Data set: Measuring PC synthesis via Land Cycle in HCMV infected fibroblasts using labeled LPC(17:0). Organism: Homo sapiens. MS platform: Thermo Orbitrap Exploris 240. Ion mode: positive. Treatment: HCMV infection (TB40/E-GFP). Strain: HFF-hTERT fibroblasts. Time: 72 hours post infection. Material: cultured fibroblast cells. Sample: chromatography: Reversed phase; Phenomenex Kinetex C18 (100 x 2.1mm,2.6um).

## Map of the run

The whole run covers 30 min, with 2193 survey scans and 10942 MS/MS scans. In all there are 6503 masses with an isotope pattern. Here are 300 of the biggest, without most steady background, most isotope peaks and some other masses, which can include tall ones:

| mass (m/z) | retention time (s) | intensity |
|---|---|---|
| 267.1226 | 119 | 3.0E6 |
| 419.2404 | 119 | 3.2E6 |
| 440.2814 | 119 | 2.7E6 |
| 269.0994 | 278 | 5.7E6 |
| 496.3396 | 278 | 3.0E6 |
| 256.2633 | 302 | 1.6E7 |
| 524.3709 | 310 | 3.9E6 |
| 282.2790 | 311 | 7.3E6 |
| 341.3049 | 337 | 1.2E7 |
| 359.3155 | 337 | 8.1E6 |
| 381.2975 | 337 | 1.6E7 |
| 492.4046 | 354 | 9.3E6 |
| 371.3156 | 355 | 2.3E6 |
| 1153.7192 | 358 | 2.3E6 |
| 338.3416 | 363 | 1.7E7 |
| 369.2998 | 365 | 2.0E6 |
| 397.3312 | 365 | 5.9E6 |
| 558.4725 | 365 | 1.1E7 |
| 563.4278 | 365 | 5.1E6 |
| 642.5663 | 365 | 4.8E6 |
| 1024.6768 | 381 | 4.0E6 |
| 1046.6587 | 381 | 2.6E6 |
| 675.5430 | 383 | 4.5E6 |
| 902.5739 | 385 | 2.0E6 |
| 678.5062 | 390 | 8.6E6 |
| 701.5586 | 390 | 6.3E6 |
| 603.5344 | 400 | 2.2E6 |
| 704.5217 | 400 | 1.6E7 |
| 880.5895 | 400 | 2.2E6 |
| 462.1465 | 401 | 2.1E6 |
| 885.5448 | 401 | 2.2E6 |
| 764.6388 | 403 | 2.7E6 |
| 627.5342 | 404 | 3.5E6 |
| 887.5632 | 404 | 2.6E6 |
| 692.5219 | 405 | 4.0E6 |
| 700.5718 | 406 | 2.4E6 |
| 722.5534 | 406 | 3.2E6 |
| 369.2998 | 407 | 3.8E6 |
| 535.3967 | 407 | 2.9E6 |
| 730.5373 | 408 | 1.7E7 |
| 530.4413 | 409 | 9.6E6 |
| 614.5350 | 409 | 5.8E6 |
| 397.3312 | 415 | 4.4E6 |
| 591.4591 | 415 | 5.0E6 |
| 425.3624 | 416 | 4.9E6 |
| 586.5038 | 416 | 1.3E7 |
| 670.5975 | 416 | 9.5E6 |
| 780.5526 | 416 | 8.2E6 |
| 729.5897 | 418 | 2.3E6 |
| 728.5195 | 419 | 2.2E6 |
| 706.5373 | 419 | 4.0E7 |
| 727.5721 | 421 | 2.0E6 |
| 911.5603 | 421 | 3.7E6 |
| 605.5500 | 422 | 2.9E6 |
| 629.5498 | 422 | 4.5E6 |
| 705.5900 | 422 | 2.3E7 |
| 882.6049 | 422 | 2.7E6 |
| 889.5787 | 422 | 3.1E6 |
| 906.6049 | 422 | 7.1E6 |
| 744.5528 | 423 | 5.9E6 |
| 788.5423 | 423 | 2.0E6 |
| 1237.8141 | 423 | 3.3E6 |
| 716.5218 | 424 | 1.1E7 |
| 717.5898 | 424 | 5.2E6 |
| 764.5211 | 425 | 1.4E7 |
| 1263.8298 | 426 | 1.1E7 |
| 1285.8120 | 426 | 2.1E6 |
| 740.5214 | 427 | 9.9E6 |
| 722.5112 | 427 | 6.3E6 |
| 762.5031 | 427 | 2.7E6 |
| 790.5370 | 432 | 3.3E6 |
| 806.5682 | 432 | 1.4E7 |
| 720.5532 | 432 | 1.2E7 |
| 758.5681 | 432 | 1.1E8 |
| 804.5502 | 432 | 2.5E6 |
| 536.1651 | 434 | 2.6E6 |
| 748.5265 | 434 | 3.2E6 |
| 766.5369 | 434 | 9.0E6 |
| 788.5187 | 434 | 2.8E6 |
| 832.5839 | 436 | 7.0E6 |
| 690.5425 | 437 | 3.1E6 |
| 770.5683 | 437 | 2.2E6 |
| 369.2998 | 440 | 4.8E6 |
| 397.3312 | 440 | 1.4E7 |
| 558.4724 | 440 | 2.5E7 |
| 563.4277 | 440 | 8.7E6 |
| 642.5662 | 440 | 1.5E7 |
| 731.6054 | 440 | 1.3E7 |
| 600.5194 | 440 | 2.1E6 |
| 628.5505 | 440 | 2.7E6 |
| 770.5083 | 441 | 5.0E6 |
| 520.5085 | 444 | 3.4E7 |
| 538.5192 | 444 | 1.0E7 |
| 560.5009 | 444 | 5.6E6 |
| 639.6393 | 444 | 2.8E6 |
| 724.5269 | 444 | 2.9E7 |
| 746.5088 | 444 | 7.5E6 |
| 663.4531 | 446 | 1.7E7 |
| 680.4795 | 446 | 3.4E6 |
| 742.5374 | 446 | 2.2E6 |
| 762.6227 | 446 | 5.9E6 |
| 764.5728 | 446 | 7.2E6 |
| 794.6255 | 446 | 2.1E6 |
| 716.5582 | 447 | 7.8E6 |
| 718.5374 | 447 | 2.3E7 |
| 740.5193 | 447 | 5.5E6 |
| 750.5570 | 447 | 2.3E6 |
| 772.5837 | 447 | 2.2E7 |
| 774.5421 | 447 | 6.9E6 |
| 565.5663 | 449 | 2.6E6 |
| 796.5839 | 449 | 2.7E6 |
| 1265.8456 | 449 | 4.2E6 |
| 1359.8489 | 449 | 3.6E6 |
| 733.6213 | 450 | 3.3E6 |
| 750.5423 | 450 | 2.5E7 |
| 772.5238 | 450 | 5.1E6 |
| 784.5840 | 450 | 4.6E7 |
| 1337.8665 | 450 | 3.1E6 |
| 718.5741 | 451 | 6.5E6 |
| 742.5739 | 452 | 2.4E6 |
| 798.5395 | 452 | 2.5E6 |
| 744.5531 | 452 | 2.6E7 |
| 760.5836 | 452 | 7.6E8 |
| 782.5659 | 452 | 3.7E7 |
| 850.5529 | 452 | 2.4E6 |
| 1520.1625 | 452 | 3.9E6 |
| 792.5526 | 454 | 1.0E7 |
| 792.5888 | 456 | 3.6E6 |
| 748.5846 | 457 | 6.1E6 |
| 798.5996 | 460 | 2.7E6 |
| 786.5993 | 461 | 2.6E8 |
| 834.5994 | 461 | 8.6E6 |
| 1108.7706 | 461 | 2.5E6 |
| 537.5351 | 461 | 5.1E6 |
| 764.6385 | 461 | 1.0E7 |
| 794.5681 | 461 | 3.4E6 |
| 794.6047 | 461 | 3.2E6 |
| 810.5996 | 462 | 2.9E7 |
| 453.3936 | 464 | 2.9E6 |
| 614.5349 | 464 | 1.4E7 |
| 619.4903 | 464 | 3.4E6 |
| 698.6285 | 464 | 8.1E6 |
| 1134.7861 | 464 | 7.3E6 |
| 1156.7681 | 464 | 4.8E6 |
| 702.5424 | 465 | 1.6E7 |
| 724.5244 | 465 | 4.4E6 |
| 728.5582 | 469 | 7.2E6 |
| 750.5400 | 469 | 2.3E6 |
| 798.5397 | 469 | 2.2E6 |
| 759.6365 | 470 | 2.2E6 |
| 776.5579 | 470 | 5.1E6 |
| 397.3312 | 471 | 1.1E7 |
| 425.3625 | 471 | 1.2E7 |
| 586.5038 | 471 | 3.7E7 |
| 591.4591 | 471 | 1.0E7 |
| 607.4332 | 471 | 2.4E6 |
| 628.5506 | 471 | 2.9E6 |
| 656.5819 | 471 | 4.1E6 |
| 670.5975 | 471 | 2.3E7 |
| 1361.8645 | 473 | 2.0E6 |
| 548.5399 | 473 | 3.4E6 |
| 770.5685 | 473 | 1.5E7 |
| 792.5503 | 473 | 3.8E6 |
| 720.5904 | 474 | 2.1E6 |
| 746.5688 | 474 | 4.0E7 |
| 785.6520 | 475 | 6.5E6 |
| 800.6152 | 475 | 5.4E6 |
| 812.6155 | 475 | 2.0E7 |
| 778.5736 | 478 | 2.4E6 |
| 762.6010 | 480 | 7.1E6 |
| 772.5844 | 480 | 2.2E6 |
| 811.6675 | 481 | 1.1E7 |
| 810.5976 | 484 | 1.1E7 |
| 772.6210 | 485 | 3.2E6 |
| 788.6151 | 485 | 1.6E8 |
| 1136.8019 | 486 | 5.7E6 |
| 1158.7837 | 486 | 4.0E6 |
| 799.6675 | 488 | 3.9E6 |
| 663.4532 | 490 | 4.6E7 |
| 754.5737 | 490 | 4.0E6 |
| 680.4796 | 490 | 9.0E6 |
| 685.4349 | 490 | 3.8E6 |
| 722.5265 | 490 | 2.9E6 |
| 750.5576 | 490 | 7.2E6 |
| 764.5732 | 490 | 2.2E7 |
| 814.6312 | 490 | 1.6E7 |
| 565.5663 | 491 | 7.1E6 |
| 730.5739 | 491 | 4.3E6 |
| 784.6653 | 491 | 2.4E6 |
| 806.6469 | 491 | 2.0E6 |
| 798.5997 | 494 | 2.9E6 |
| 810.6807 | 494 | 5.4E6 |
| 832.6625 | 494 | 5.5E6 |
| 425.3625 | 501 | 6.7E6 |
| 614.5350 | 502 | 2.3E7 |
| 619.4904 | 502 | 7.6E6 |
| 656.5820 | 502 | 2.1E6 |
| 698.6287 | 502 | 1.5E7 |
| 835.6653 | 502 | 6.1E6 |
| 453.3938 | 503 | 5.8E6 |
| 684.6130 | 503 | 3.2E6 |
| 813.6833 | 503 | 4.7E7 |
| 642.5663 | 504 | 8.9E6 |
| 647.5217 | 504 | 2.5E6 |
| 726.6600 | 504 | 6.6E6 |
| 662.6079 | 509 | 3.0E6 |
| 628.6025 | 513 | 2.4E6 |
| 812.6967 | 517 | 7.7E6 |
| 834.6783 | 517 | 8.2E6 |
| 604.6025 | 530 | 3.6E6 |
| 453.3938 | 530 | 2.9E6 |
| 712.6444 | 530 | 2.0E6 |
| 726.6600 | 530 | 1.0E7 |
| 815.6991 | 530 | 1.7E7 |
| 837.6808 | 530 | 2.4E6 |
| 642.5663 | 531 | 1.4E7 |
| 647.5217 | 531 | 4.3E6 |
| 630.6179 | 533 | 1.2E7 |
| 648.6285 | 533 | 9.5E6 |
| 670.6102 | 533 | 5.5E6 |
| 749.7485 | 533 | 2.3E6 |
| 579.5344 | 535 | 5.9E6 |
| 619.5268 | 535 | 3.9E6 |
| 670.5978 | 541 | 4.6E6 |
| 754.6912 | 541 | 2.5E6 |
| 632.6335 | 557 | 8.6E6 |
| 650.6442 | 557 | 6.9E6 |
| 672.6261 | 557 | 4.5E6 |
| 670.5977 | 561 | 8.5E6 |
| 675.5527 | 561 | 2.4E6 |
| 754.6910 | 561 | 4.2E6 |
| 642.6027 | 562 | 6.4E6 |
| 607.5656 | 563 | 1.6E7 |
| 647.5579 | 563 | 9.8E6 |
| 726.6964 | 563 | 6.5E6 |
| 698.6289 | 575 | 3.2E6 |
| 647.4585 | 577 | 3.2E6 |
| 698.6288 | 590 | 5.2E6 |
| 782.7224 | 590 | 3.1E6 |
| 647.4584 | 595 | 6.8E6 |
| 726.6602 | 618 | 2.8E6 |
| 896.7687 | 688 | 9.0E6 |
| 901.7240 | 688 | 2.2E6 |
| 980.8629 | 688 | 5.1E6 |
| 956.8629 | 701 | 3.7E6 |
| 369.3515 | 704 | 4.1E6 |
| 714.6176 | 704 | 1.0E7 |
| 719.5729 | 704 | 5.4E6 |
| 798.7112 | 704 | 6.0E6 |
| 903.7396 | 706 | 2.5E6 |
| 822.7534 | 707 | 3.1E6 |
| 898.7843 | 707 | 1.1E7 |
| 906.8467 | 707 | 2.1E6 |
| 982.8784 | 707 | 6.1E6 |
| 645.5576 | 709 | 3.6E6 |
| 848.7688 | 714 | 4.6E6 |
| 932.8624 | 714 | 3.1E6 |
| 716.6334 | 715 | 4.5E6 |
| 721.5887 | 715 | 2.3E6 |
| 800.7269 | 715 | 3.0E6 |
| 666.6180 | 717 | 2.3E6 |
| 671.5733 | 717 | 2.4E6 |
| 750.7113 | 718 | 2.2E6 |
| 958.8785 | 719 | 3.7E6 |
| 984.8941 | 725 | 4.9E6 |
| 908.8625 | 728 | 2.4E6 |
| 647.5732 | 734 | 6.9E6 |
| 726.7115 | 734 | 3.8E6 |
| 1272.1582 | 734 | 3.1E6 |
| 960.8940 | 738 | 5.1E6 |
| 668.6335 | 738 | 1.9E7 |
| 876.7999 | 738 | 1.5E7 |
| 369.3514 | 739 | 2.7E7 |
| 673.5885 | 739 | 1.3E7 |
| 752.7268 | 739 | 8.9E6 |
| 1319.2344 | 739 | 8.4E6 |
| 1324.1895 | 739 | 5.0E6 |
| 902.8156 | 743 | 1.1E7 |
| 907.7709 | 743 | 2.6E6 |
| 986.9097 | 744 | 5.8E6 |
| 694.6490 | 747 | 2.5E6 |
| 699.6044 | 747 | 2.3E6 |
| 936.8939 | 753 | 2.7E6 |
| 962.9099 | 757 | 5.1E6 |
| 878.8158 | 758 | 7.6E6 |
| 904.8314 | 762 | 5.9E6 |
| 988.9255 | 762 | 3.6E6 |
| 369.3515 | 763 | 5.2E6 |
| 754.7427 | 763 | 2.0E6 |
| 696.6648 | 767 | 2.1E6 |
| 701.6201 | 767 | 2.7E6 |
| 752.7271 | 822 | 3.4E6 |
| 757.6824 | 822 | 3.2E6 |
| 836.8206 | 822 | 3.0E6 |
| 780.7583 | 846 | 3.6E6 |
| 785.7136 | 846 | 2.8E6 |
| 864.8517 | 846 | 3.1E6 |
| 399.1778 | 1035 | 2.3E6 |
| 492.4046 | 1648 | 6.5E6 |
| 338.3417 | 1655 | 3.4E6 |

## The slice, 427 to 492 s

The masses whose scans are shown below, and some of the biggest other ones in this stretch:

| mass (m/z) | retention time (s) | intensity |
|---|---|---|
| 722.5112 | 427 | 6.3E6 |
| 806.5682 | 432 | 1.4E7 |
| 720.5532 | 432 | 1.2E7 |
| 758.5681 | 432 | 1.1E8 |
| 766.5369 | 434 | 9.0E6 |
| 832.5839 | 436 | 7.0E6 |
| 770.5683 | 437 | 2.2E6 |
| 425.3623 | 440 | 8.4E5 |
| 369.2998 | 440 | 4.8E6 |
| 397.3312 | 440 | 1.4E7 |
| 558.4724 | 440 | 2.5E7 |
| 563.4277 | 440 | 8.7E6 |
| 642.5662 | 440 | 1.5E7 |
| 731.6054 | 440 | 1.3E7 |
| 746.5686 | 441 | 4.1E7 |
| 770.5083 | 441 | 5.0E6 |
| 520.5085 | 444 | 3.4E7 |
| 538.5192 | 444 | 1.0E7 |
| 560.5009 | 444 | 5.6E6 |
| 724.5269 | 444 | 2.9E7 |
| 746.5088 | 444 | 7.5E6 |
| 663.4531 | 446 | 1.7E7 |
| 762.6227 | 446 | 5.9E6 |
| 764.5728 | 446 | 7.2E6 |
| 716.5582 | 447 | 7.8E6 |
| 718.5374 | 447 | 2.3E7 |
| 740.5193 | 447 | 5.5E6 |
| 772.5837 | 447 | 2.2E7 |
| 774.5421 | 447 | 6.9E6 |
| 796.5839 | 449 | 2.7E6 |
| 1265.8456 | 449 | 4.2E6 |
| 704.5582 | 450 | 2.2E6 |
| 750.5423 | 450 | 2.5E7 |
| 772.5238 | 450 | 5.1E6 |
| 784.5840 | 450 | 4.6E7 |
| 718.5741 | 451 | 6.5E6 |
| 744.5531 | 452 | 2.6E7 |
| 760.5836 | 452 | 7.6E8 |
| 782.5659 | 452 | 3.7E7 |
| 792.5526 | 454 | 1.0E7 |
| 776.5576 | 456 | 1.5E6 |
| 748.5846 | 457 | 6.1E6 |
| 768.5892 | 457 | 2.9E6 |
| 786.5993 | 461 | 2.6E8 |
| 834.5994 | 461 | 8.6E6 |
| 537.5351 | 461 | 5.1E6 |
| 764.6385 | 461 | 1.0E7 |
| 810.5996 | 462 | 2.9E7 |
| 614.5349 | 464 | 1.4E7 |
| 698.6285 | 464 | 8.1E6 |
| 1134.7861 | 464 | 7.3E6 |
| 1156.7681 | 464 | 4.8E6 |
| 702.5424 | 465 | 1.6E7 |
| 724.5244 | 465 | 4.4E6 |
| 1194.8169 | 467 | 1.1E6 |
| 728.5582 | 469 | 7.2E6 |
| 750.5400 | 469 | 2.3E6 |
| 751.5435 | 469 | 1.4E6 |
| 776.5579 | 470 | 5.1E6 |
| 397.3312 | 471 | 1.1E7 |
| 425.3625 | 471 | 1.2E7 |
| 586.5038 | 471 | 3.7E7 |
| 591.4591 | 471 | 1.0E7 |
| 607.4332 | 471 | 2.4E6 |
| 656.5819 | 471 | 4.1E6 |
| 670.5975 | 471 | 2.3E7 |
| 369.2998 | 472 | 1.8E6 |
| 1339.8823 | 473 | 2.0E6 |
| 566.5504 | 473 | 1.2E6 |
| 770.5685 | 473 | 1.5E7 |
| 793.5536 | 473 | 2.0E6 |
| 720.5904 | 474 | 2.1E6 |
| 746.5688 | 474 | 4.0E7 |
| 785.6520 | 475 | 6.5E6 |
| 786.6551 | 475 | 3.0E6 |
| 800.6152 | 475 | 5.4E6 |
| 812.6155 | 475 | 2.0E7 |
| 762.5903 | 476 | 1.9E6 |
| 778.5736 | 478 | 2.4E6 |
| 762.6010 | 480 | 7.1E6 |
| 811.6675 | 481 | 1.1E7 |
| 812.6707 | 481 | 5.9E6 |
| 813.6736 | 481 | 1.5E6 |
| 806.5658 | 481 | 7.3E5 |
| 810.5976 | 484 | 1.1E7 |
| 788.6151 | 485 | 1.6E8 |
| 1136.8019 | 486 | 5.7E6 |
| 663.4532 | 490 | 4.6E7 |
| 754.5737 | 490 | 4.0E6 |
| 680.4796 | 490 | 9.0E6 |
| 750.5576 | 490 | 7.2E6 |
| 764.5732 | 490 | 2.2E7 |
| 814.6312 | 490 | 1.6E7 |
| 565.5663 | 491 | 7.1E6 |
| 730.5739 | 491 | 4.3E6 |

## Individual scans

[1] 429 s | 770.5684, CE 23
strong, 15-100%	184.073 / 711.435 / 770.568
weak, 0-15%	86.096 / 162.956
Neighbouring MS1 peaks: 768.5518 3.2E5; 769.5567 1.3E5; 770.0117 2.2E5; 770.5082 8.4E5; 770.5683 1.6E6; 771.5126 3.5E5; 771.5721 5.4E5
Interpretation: Ion formula probably C43H81NO8P+. Estimated probability 0.81.
Peak formulas, by exact mass:
770.568 C43H81NO8P+ (precursor)
184.073 C5H15NO4P+

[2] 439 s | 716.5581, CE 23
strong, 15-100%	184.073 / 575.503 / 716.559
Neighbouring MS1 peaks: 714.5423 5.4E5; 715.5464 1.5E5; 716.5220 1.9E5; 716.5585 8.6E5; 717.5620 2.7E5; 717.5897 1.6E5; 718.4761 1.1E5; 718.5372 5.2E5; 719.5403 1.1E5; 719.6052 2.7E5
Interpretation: Ion C40H79NO7P+, likely [M+H]+ of C40H78NO7P; structure open. Estimated probability 0.95. Likely class: Glycerophospholipids.
Peak formulas, by exact mass:
716.559 C40H79NO7P+ (precursor)
575.503 C37H67O4+
184.073 C5H15NO4P+

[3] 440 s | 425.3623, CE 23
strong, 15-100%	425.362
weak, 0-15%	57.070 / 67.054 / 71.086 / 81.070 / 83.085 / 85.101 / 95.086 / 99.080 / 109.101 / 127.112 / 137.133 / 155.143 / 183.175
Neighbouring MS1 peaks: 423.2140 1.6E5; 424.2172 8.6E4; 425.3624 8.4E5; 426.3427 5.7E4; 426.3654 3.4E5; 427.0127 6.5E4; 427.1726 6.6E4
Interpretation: The ion is C26H49O4+. Estimated probability 1.00.
Peak formulas, by exact mass:
425.362 C26H49O4+ (precursor)
183.175 C12H23O+
155.143 C10H19O+
137.133 C10H17+
127.112 C8H15O+
109.101 C8H13+
99.080 C6H11O+
95.086 C7H11+
85.101 C6H13+
83.085 C6H11+
81.070 C6H9+
71.086 C5H11+
67.054 C5H7+
57.070 C4H9+

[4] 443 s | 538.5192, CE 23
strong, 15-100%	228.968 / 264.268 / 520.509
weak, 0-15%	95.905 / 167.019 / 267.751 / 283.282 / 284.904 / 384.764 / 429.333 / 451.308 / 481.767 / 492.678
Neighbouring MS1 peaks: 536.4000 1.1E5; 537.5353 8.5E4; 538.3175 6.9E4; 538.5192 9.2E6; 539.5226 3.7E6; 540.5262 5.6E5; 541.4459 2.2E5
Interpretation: Likely the lipid Cer 34:1;O2 (C34H67NO3, [M+H]+). Estimated probability 0.82.
Peak formulas, by exact mass:
520.509 C34H66NO2+ (H2O lost)
264.268 C18H34N+

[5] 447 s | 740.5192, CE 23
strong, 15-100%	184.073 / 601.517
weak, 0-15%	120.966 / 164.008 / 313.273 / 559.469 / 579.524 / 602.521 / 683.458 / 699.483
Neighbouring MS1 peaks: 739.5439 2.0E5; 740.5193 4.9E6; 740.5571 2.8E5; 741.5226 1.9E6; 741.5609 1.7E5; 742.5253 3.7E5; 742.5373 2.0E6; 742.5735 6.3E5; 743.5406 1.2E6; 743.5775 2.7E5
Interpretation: The ion is C39H76NNaO8P+. Estimated probability 0.98. Likely class: Glycerophospholipids. Another ion of the same compound would help confirm this.
Peak formulas, by exact mass:
601.517 C37H70NaO4+
313.273 C19H37O3+
164.008 C2H8NNaO4P+

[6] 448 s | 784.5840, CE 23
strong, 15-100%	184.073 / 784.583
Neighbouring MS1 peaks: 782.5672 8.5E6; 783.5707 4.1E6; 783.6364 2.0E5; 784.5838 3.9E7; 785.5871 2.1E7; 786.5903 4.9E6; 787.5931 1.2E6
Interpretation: Ion C44H83NO8P+, likely [M+H]+ of C44H82NO8P; structure open. Estimated probability 0.91. Likely class: Glycerophospholipids.
Peak formulas, by exact mass:
784.583 C44H83NO8P+ (precursor)
184.073 C5H15NO4P+

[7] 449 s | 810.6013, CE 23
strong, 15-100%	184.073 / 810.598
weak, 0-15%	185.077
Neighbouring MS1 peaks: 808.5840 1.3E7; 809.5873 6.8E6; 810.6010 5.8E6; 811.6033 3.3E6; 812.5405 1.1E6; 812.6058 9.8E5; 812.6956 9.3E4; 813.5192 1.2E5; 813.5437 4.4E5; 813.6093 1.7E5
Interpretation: Ion C46H85NO8P+, likely [M+H]+ of C46H84NO8P; structure open. Estimated probability 0.96. Likely class: Glycerophospholipids.
Peak formulas, by exact mass:
810.598 C46H85NO8P+ (precursor)
184.073 C5H15NO4P+

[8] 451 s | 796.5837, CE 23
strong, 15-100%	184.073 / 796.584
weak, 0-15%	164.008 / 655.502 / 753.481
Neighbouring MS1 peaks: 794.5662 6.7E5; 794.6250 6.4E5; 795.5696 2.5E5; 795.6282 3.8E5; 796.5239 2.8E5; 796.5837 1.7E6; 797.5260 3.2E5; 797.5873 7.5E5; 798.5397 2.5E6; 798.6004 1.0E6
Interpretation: The ion is C45H83NO8P+. Estimated probability 0.95.
Peak formulas, by exact mass:
796.584 C45H83NO8P+ (precursor)
184.073 C5H15NO4P+

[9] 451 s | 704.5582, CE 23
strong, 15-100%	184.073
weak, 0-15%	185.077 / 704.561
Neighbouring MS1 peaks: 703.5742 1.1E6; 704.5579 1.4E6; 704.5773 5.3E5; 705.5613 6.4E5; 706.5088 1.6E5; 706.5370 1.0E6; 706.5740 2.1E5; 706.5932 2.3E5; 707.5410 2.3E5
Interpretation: Ion C39H79NO7P+, likely [M+H]+ of C39H78NO7P; structure open. Estimated probability 0.97. Likely class: Glycerophospholipids.
Peak formulas, by exact mass:
704.561 C39H79NO7P+ (precursor)
184.073 C5H15NO4P+

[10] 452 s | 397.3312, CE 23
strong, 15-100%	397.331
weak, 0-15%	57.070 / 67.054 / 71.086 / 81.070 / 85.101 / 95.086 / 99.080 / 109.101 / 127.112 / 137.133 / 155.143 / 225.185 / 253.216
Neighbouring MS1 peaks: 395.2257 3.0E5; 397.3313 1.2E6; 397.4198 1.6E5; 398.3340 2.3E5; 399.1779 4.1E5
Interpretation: The ion is C24H45O4+. Estimated probability 0.99. Likely class: Fatty Acyls.
Peak formulas, by exact mass:
397.331 C24H45O4+ (precursor)
253.216 C16H29O2+
225.185 C14H25O2+
155.143 C10H19O+
137.133 C10H17+
127.112 C8H15O+
109.101 C8H13+
99.080 C6H11O+
95.086 C7H11+
85.101 C6H13+
81.070 C6H9+
71.086 C5H11+
67.054 C5H7+
57.070 C4H9+

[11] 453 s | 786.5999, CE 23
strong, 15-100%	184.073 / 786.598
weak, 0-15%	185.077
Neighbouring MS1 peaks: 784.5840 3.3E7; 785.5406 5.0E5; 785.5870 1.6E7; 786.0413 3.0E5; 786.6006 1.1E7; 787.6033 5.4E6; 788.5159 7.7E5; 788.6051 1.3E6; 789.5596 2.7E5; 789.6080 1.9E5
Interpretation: The ion is C44H85NO8P+. Estimated probability 0.99. Likely class: Glycerophospholipids.
Peak formulas, by exact mass:
786.598 C44H85NO8P+ (precursor)
184.073 C5H15NO4P+

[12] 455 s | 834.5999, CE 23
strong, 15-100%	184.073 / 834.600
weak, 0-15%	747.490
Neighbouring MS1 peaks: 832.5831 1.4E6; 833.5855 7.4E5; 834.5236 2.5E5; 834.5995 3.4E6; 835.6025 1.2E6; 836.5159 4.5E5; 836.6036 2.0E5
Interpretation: Ion C48H85NO8P+, likely [M+H]+ of C48H84NO8P; structure open. Estimated probability 0.93.
Peak formulas, by exact mass:
834.600 C48H85NO8P+ (precursor)
184.073 C5H15NO4P+

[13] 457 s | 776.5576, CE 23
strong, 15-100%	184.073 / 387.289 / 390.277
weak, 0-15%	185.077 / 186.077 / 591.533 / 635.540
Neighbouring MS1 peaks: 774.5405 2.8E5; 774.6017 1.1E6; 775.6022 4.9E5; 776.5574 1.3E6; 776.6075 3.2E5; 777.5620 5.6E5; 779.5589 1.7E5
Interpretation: The ion is C45H79NO7P+. Estimated probability 1.00.
Peak formulas, by exact mass:
591.533 C38H71O4+
390.277 C20H41NO4P+
387.289 C25H39O3+
184.073 C5H15NO4P+

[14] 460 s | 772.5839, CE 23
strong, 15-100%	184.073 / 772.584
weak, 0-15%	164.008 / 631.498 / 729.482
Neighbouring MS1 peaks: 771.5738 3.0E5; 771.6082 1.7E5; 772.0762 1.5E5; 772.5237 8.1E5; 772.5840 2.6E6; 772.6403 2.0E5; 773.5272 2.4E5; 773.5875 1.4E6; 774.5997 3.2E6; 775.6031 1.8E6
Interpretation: The ion is C43H83NO8P+. Estimated probability 1.00. Likely class: Glycerophospholipids.
Peak formulas, by exact mass:
772.584 C43H83NO8P+ (precursor)
184.073 C5H15NO4P+

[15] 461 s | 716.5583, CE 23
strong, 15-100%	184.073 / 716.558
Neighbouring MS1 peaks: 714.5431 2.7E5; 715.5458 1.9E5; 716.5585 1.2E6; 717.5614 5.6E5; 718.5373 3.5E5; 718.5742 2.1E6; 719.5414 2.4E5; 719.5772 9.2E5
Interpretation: Ion C40H79NO7P+, likely [M+H]+ of C40H78NO7P; structure open. Estimated probability 0.98. Likely class: Glycerophospholipids.
Peak formulas, by exact mass:
716.558 C40H79NO7P+ (precursor)
184.073 C5H15NO4P+

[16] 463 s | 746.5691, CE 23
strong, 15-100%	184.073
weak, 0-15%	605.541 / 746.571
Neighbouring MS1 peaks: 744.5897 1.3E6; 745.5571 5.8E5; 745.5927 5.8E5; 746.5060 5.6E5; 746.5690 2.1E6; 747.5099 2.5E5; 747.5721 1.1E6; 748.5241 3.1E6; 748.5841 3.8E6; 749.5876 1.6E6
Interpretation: Ion C41H81NO8P+, likely [M+H]+ of C41H80NO8P; structure open. Estimated probability 0.98. Likely class: Glycerophospholipids.
Peak formulas, by exact mass:
746.571 C41H81NO8P+ (precursor)
184.073 C5H15NO4P+

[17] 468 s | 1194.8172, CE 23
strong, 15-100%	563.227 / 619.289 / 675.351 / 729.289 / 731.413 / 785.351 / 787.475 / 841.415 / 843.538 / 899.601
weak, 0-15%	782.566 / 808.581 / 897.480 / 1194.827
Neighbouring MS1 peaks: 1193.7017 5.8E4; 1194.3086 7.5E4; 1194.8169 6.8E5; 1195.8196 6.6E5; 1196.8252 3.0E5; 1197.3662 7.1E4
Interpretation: Best structure, with high confidence: Antioxidant 1010, CC(C)(C)c1cc(CCC(=O)OCC(COC(=O)CCc2cc(C(C)(C)C)c(O)c(C(C)(C)C)c2)(COC(=O)CCc2cc(C(C)(C)C)c(O)c(C(C)(C)C)c2)COC(=O)CCc2cc(C(C)(C)C)c(O)c(C(C)(C)C)c2)cc(C(C)(C)C)c1O (C73H108O12, [M+NH4]+). Estimated probability 0.92.
Peak formulas, by exact mass:
1194.827 C73H112NO12+ (precursor)
899.601 C56H83O9+
897.480 C53H69O12+
841.415 C49H61O12+
785.351 C45H53O12+
731.413 C44H59O9+
729.289 C41H45O12+
675.351 C40H51O9+

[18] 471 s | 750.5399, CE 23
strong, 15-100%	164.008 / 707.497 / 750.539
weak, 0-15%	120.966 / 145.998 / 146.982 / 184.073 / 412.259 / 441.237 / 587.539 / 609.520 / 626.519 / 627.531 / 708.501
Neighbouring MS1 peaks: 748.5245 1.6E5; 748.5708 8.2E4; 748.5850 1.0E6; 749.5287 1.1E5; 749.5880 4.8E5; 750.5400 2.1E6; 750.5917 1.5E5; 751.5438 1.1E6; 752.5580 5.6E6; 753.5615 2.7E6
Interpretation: The ion is C41H78NNaO7P+. Another ion of the same compound would help confirm this. Estimated probability 0.98.
Peak formulas, by exact mass:
750.539 C41H78NNaO7P+ (precursor)
707.497 C39H73NaO7P+ (C2H5N lost)
609.520 C39H70NaO3+
441.237 C21H39NaO6P+
164.008 C2H8NNaO4P+

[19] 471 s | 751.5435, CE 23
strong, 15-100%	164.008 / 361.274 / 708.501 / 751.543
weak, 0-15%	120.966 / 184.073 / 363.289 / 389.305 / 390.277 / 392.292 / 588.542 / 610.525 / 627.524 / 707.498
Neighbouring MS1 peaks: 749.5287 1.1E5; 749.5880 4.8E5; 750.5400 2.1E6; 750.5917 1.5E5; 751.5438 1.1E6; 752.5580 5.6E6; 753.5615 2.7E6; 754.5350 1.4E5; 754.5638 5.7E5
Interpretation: Ion formula probably C41H78NNaO7P+. The selected precursor is its M+1 isotope peak.

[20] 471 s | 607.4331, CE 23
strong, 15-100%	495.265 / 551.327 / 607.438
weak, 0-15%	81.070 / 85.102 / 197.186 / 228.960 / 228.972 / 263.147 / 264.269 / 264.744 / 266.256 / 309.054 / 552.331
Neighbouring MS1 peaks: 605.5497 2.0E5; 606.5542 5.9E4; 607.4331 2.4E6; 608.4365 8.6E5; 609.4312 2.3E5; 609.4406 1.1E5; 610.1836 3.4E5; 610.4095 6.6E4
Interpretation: Ion formula probably C34H64KO6+. Another ion of the same compound would help confirm this.

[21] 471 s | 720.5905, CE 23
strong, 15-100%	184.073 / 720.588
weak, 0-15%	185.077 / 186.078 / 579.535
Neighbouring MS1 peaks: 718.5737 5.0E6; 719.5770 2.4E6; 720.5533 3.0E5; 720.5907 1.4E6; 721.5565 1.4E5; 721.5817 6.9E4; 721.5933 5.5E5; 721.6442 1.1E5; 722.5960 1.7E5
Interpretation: Ion formula probably C40H83NO7P+. Estimated probability 0.89. Likely class: Glycerophospholipids.
Peak formulas, by exact mass:
720.588 C40H83NO7P+ (precursor)
184.073 C5H15NO4P+

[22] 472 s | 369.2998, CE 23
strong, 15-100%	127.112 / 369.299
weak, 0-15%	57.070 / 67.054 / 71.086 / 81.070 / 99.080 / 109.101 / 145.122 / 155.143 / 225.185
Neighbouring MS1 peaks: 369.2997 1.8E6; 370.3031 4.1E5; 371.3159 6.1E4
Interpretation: Ion formula probably C22H41O4+.
Peak formulas, by exact mass:
369.299 C22H41O4+ (precursor)
225.185 C14H25O2+
155.143 C10H19O+
127.112 C8H15O+
109.101 C8H13+
99.080 C6H11O+
81.070 C6H9+
67.054 C5H7+
57.070 C4H9+

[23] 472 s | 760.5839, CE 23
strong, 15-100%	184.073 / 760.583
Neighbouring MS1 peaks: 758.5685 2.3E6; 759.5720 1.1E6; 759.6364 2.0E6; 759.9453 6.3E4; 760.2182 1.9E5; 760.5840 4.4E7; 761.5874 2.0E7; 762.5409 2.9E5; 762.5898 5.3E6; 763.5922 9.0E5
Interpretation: Ion C42H83NO8P+, likely [M+H]+ of C42H82NO8P; structure open. Estimated probability 0.91. Likely class: Glycerophospholipids. A better scan would help confirm this.
Peak formulas, by exact mass:
760.583 C42H83NO8P+ (precursor)
184.073 C5H15NO4P+

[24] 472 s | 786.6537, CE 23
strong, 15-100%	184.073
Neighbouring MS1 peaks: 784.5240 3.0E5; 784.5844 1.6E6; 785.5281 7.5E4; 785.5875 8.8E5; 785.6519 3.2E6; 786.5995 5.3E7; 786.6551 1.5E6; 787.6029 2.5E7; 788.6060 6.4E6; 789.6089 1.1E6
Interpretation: Likely the lipid SM 40:2;O2 (C45H89N2O6P, [M+H]+). The selected precursor is its M+1 isotope peak. Estimated probability 0.87. The spectrum may be mixed.

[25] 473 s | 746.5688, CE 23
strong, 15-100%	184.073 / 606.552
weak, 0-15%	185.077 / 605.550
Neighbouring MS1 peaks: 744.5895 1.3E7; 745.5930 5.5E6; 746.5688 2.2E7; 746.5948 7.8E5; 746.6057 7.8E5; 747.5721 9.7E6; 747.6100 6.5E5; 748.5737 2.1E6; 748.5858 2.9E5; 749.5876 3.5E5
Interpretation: The ion is C41H81NO8P+.

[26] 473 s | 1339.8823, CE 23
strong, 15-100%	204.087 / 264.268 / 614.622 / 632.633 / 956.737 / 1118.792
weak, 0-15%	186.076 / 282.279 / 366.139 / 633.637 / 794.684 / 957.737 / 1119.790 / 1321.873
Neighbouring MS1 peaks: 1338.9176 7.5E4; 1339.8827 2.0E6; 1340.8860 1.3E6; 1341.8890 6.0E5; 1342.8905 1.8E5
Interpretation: The ion is C68H127N2O23+. Some main peaks are unassigned, so the spectrum may be mixed.

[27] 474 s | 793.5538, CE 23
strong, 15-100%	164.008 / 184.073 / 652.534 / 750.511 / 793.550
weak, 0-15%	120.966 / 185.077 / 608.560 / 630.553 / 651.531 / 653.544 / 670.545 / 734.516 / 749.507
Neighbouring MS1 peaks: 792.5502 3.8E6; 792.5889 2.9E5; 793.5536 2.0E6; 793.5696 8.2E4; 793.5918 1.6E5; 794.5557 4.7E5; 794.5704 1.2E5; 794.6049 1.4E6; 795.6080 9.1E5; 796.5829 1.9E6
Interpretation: Ion formula probably C43H80NNaO8P+. The selected precursor is its M+1 isotope peak.

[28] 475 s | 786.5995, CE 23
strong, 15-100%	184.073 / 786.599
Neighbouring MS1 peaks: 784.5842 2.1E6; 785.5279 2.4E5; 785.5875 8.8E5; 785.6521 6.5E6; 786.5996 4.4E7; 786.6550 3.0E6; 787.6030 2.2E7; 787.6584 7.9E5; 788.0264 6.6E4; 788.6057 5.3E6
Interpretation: The ion is C44H85NO8P+. Estimated probability 0.98. Likely class: Glycerophospholipids. A better scan would help confirm this.
Peak formulas, by exact mass:
786.599 C44H85NO8P+ (precursor)
184.073 C5H15NO4P+

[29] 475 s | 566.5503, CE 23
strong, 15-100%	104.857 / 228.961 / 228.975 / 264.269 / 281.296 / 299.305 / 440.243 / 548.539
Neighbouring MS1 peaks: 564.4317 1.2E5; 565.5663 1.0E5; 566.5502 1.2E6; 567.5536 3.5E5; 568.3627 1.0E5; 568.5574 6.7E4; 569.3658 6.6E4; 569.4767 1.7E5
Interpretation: A weak lead: Cer 36:1;O2, C36H71NO3, [M+H]+.

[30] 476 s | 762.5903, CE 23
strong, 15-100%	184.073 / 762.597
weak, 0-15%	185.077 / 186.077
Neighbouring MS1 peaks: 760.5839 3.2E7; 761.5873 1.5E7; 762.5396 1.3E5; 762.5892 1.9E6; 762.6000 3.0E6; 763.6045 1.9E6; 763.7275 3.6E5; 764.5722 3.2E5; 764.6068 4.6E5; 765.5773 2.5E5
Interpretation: Likely the lipid PC 34:1 (C42H82NO8P, [M+H]+). The selected precursor is its M+2 isotope peak. Estimated probability 0.84. The spectrum may be mixed.

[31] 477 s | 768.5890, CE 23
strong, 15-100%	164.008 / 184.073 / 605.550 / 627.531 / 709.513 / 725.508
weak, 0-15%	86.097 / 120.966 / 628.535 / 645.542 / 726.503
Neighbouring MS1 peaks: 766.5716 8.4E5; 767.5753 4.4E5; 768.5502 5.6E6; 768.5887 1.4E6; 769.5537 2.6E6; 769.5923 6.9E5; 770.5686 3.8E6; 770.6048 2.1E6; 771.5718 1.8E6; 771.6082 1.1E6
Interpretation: The ion is C44H83NO7P+. A better scan would help confirm this. The spectrum may be mixed.

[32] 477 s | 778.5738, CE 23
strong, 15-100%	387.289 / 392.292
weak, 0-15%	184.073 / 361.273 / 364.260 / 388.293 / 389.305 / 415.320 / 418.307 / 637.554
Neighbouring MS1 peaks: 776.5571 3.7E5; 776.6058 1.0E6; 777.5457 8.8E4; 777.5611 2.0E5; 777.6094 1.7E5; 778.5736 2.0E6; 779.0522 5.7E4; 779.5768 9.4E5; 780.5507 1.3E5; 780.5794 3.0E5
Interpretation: A weak lead: PE O-40:6, C45H80NO7P, [M+H]+. Estimated probability 0.54.
Peak formulas, by exact mass:
418.307 C22H45NO4P+
415.320 C27H43O3+
392.292 C20H43NO4P+
389.305 C25H41O3+
387.289 C25H39O3+
361.273 C23H37O3+

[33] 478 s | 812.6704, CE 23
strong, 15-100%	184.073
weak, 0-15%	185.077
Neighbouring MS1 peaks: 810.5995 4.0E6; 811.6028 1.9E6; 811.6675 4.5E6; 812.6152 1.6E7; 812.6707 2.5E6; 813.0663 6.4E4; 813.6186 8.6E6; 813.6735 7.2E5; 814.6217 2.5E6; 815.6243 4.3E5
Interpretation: Likely the lipid SM 42:3;O2 (C47H91N2O6P, [M+H]+). The selected precursor is its M+1 isotope peak. Estimated probability 0.87. The spectrum may be mixed.

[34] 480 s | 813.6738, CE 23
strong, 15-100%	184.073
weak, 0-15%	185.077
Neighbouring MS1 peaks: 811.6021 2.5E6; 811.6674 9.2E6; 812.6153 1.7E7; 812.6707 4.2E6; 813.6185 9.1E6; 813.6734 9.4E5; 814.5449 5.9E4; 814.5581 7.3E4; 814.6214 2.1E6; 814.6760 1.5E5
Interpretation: Likely the lipid SM 42:3;O2 (C47H91N2O6P, [M+H]+). The selected precursor is its M+2 isotope peak. Estimated probability 0.86. The spectrum may be mixed.

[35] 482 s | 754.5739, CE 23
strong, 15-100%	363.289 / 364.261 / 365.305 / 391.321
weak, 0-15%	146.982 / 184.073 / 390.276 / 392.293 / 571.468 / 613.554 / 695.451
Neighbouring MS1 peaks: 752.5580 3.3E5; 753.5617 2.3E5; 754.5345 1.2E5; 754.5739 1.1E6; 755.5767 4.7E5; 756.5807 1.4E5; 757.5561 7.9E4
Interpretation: Ion C43H81NO7P+, likely [M+H]+ of C43H80NO7P; structure open. Estimated probability 0.98. Likely class: Glycerophospholipids.
Peak formulas, by exact mass:
613.554 C41H73O3+
392.293 C20H43NO4P+
391.321 C25H43O3+
390.276 C20H41NO4P+
365.305 C23H41O3+
364.261 C18H39NO4P+
363.289 C23H39O3+

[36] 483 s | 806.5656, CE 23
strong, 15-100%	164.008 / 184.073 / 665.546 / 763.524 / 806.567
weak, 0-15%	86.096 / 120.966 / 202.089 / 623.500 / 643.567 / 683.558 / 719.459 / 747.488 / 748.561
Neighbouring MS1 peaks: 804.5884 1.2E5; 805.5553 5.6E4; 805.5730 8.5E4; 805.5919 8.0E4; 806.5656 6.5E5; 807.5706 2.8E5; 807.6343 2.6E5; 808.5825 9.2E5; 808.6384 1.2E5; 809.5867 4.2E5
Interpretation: The ion is C44H82NNaO8P+. Estimated probability 0.92.
Peak formulas, by exact mass:
806.567 C44H82NNaO8P+ (precursor)
763.524 C42H77NaO8P+ (C2H5N lost)
748.561 C42H80NNaO6P+ (C2H2O2 lost)
643.567 C42H75O4+
164.008 C2H8NNaO4P+
86.096 C5H12N+

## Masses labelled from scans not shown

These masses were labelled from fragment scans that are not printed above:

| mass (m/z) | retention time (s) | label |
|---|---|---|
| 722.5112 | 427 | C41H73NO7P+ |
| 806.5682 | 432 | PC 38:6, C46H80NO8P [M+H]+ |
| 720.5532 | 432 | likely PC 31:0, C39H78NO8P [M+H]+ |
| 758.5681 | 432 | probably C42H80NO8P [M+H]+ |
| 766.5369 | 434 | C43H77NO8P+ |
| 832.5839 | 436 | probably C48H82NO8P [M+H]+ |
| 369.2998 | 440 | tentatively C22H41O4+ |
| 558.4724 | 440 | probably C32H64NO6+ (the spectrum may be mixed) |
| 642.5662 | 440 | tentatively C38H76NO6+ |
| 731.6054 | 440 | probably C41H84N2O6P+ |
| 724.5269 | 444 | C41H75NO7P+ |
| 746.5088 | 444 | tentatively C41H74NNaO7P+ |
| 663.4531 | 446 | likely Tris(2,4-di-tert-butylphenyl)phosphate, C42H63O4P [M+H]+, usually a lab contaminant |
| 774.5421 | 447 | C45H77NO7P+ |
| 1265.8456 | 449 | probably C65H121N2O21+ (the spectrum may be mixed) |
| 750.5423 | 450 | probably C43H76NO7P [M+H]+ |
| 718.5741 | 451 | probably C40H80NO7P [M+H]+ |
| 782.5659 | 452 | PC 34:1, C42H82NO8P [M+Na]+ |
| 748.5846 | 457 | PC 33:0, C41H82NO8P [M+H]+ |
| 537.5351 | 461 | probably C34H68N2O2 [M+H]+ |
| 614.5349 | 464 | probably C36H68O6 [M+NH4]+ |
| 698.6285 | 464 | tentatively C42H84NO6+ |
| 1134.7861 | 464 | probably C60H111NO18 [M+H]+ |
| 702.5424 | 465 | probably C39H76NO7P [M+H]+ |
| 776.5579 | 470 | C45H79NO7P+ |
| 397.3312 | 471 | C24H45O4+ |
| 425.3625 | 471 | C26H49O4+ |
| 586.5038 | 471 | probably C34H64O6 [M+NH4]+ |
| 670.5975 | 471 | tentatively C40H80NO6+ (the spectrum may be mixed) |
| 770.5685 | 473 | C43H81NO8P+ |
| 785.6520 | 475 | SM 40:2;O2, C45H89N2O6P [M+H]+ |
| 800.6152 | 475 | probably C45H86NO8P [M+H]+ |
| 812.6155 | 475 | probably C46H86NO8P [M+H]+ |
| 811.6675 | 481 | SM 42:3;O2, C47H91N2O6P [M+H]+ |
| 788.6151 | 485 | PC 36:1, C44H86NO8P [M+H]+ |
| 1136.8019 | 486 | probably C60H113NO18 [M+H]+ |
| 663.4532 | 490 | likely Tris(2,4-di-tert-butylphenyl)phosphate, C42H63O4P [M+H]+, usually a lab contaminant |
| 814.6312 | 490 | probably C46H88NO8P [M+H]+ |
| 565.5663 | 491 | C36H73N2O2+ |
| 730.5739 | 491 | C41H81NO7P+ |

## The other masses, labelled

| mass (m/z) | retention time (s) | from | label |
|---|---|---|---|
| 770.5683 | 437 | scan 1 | tentatively C43H81NO8P+ |
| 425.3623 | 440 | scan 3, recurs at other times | C26H49O4+ (perhaps background, or a peak's tail) |
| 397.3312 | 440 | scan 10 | C24H45O4+ |
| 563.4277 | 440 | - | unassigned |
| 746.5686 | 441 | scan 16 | probably C41H80NO8P [M+H]+ |
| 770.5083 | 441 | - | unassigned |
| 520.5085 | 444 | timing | probably [M+H-H2O]+ of the molecule that gives 538.5192 (likely Cer 34:1;O2) |
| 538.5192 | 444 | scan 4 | likely Cer 34:1;O2, C34H67NO3 [M+H]+ |
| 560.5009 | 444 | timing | probably [M+Na]+ of the molecule that gives 538.5192 (likely Cer 34:1;O2) |
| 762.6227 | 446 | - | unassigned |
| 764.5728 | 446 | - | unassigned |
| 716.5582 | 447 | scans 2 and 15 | probably C40H78NO7P [M+H]+ |
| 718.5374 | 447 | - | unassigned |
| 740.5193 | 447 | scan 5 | probably C39H76NNaO8P+ |
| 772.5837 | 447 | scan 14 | C43H83NO8P+ |
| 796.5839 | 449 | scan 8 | C45H83NO8P+ |
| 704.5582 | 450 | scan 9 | probably C39H78NO7P [M+H]+ |
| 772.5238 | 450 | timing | probably [M+Na]+ of the molecule that gives 750.5423 (C43H76NO7P) |
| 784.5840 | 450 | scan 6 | probably C44H82NO8P [M+H]+ |
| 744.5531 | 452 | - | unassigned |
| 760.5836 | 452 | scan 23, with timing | probably [M+H]+ of the molecule that gives 782.5659 (PC 34:1) |
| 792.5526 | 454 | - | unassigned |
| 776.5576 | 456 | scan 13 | C45H79NO7P+ |
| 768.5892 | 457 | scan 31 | probably C44H83NO7P+ (the spectrum may be mixed) |
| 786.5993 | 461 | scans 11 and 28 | C44H85NO8P+ |
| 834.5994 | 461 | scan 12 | probably C48H84NO8P [M+H]+ |
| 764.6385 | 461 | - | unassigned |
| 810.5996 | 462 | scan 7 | probably C46H84NO8P [M+H]+ |
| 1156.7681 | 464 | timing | probably [M+Na]+ of the molecule that gives 1134.7861 (C60H111NO18) |
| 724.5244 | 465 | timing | probably [M+Na]+ of the molecule that gives 702.5424 (C39H76NO7P) |
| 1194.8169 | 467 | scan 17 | Antioxidant 1010, C73H108O12 [M+NH4]+, usually a lab contaminant |
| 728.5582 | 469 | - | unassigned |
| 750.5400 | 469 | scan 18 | probably C41H78NNaO7P+ |
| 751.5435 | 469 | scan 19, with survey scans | probably an isotope peak of 750.5400 |
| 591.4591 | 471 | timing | probably [M+Na]+ of the molecule that gives 586.5038 (C34H64O6) |
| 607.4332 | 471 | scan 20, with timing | probably [M+K]+ of the molecule that gives 586.5038 (C34H64O6) |
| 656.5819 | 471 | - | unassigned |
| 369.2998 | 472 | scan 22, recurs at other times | tentatively C22H41O4+ (perhaps background, or a peak's tail) |
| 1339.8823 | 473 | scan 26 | probably C68H127N2O23+ (the spectrum may be mixed) |
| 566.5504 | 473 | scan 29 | tentatively Cer 36:1;O2, C36H71NO3 [M+H]+ |
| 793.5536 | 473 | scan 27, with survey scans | probably an isotope peak of 792.5503 |
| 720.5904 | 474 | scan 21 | tentatively C40H83NO7P+ |
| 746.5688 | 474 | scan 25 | probably C41H81NO8P+ |
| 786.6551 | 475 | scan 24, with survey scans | probably an isotope peak of 785.6520 |
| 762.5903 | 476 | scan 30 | perhaps an isotope peak of C42H83NO8P+ |
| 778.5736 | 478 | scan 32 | tentatively PE O-40:6, C45H80NO7P [M+H]+ |
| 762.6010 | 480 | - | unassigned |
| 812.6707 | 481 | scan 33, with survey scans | probably an isotope peak of 811.6675 |
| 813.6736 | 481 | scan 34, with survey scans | probably an isotope peak of 811.6675 |
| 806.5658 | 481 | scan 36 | C44H82NNaO8P+ |
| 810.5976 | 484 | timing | probably [M+Na]+ of the molecule that gives 788.6151 (PC 36:1) |
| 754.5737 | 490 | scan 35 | probably C43H80NO7P [M+H]+ |
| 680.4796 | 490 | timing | probably [M+NH4]+ of the molecule that gives 663.4532 (likely Tris(2,4-di-tert-butylphenyl)phosphate), usually a lab contaminant |
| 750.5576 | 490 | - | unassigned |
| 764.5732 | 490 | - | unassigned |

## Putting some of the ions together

- At 444 s, 3 masses probably come from one molecule, likely Cer 34:1;O2 (C34H67NO3): 538.5192 [M+H]+, 560.5009 [M+Na]+ and 520.5085 [M+H-H2O]+.
- At 450 s, 2 masses probably come from one molecule, C43H76NO7P: 750.5423 [M+H]+ and 772.5238 [M+Na]+.
- At 452 s, 2 masses probably come from one molecule, PC 34:1 (C42H82NO8P): 782.5659 [M+Na]+ and 760.5836 [M+H]+.
- At 464 s, 2 masses probably come from one molecule, C60H111NO18: 1134.7861 [M+H]+ and 1156.7681 [M+Na]+.
- At 465 s, 2 masses probably come from one molecule, C39H76NO7P: 702.5424 [M+H]+ and 724.5244 [M+Na]+.
- At 471 s, 3 masses probably come from one molecule, C34H64O6: 586.5038 [M+NH4]+, 591.4591 [M+Na]+ and 607.4332 [M+K]+.
- At 485 s, 2 masses probably come from one molecule, PC 36:1 (C44H86NO8P): 788.6151 [M+H]+ and 810.5976 [M+Na]+.
- At 490 s, 2 masses probably come from one molecule, likely Tris(2,4-di-tert-butylphenyl)phosphate (C42H63O4P), usually a lab contaminant: 663.4532 [M+H]+ and 680.4796 [M+NH4]+.